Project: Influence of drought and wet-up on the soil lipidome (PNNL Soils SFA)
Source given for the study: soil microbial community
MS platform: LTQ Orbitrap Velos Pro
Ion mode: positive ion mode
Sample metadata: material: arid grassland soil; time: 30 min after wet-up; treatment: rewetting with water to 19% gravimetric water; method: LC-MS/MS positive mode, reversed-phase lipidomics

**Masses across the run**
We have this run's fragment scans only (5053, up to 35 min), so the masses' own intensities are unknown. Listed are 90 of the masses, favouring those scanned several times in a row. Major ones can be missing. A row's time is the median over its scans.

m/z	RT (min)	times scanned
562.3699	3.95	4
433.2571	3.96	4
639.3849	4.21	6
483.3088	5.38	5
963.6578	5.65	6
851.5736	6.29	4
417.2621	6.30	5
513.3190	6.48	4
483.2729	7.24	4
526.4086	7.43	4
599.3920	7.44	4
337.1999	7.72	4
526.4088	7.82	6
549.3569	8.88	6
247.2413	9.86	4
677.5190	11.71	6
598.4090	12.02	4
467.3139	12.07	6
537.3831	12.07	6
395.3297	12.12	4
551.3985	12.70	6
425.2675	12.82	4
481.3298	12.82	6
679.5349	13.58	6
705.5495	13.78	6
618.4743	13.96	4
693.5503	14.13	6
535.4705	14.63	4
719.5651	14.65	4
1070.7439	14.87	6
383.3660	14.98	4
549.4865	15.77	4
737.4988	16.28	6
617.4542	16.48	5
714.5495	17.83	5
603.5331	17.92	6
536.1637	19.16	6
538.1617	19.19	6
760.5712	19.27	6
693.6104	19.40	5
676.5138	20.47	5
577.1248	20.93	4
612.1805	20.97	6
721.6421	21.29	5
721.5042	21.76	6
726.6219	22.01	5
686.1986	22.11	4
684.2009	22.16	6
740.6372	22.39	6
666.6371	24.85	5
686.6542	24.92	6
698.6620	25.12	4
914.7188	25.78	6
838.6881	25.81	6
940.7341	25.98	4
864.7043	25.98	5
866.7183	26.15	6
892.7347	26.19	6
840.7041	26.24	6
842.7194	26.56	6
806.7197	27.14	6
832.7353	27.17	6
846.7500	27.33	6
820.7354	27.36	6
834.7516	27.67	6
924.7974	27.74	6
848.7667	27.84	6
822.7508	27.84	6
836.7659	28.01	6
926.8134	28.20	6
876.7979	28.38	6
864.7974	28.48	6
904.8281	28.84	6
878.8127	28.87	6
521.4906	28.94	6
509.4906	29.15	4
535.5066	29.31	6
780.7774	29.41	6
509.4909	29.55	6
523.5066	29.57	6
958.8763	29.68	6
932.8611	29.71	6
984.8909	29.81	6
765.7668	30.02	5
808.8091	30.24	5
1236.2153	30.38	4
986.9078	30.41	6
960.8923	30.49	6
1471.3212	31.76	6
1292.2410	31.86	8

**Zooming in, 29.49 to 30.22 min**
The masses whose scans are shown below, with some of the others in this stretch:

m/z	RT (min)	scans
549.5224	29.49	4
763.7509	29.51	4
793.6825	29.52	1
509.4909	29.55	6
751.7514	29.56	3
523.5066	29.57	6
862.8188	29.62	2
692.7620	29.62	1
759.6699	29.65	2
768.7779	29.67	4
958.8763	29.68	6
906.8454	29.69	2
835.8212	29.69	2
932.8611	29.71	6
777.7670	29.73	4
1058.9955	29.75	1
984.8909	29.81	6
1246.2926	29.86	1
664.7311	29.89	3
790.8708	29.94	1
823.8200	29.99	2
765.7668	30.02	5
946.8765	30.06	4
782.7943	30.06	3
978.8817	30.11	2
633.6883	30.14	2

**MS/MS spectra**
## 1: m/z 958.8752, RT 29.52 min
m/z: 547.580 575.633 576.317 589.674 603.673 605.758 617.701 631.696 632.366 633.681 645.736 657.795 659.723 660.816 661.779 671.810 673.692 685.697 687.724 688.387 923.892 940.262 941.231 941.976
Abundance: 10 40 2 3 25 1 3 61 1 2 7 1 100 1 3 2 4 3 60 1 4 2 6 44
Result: Tentative composition C61H116NO6+.

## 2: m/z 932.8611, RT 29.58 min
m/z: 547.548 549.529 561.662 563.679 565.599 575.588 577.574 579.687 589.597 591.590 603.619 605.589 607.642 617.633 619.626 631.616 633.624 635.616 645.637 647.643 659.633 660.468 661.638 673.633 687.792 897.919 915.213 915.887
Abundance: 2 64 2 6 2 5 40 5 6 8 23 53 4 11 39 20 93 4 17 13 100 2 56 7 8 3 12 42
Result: Tentative composition C59H114NO6+.

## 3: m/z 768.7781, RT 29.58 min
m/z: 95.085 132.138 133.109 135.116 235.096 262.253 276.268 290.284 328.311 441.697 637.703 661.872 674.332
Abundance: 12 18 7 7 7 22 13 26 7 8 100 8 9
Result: Tentative composition C49H102NO4+. Another ion of the same compound would help confirm this.

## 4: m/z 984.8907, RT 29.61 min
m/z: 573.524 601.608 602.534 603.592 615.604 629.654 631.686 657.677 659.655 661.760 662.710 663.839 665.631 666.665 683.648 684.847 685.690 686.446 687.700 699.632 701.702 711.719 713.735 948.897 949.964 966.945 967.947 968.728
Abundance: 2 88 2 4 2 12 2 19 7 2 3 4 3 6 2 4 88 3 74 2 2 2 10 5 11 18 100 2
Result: Tentative composition C63H118NO6+. This scan alone may not settle the call.

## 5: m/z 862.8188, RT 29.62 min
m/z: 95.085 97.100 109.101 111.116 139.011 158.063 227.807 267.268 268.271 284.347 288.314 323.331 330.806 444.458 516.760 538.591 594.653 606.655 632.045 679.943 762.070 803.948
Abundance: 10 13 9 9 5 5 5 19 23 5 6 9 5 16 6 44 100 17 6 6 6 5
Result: Tentative composition C55H108NO5+.
Peaks: 594.653 C40H84NO+ | 538.591 C36H76NO+ | 267.268 C18H35O+ | 111.116 C8H15+ | 109.101 C8H13+ | 97.100 C7H13+ | 95.085 C7H11+

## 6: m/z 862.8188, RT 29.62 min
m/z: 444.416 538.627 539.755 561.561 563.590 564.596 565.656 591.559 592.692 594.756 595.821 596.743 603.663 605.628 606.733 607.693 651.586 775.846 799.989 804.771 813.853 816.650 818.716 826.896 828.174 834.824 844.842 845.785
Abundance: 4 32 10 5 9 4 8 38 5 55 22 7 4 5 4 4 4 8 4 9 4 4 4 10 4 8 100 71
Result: Tentative composition C55H108NO5+.

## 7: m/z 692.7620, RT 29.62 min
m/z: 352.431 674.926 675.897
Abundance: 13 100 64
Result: Reads as inorganic or metal-containing ion. This scan alone may not settle the call.

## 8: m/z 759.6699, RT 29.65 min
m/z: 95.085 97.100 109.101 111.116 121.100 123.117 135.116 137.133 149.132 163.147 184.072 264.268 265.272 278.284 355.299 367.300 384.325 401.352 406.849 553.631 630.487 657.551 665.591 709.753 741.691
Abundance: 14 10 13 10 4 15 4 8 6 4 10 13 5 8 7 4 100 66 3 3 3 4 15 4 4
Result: Small ions: 149.132 C11H17+, 123.117 C9H15+, 111.116 C8H15+, 109.101 C8H13+, 97.100 C7H13+, 95.085 C7H11+. Tentative formulas, best first: C44H92N2O5P+ 0.12. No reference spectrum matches.

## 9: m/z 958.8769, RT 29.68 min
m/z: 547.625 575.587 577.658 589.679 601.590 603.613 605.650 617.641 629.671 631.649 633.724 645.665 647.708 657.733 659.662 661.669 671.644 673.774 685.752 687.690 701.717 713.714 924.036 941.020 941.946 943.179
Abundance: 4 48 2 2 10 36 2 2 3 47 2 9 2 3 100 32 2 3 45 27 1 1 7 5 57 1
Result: Tentative composition C61H116NO6+.

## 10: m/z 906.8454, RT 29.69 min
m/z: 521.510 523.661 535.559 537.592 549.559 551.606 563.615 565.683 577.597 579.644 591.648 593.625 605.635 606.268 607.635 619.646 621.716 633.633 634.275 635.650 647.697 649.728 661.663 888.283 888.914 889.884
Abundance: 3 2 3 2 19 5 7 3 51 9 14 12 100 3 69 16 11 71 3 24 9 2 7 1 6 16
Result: Tentative composition C57H112NO6+.

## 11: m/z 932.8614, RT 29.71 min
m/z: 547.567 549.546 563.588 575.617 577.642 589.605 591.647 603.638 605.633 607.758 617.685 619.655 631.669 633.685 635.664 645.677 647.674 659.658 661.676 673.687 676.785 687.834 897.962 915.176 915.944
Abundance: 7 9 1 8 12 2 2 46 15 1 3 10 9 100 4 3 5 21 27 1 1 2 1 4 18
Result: Tentative composition C59H114NO6+.

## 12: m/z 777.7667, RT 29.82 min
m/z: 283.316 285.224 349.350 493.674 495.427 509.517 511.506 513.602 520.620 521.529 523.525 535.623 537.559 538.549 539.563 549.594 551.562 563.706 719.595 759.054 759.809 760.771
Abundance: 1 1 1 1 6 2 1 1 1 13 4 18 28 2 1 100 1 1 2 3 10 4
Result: Tentative composition C51H101O4+. This scan alone may not settle the call.
Peaks: 549.594 C38H77O+ | 537.559 C36H73O2+ | 521.529 C35H69O2+

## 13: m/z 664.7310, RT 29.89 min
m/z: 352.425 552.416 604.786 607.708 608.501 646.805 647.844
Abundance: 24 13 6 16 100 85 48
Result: Reads as inorganic or metal-containing ion.

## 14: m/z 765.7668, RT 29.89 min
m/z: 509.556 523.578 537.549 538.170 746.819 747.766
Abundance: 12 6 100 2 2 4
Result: Tentative composition C50H101O4+. This scan alone may not settle the call. Some main peaks are unassigned, so the spectrum may be mixed.

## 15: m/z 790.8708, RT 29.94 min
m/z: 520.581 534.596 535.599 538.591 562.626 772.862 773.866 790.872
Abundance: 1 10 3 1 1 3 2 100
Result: Tentatively N,N-dioctadecyloctadecan-1-amine oxide, CCCCCCCCCCCCCCCCCC[N+]([O-])(CCCCCCCCCCCCCCCCCC)CCCCCCCCCCCCCCCCCC or a related isomer (C54H111NO, [M+H]+).
Peaks: 790.872 precursor | 772.862 C54H110N+ (loss of H2O) | 562.626 C39H80N+ | 538.591 C36H76NO+ | 534.596 C37H76N+ | 520.581 C36H74N+

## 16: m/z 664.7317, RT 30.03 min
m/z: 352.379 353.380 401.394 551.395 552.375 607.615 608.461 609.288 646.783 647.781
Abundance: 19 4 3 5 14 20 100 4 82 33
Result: Reads as inorganic or metal-containing ion.

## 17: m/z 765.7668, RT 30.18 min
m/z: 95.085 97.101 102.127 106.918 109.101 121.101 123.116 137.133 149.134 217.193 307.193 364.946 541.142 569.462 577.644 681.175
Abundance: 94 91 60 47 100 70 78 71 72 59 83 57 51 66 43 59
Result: Tentative composition C50H101O4+. This scan alone may not settle the call.

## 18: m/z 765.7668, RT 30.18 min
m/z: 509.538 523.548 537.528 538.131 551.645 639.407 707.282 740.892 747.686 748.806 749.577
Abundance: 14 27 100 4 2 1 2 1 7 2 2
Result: Tentative composition C50H101O4+. This scan alone may not settle the call.

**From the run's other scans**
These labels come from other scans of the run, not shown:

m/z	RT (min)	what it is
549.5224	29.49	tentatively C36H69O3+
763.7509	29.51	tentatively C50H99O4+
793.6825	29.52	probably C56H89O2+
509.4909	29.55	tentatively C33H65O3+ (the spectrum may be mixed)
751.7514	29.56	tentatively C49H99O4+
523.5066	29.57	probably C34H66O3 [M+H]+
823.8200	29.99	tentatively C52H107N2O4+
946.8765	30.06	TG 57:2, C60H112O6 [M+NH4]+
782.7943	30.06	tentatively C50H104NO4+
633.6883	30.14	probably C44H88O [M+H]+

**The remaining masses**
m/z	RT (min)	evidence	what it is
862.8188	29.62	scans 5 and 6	tentatively C55H108NO5+
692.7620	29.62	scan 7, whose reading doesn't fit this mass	no label
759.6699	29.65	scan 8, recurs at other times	no label (perhaps background, or a peak's tail)
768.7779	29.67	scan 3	tentatively C49H102NO4+
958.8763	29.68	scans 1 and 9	tentatively C61H116NO6+
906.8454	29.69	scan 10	tentatively C57H112NO6+
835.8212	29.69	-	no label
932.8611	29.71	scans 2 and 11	tentatively C59H114NO6+
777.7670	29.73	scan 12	tentatively C51H101O4+
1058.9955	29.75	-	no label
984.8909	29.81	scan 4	tentatively C63H118NO6+
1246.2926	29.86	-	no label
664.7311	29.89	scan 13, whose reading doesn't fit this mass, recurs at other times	no label (perhaps background, or a peak's tail)
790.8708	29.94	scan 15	tentatively N,N-dioctadecyloctadecan-1-amine oxide or an isomer, C54H111NO [M+H]+, usually a lab contaminant
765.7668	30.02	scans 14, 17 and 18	tentatively C50H101O4+ (the spectrum may be mixed)
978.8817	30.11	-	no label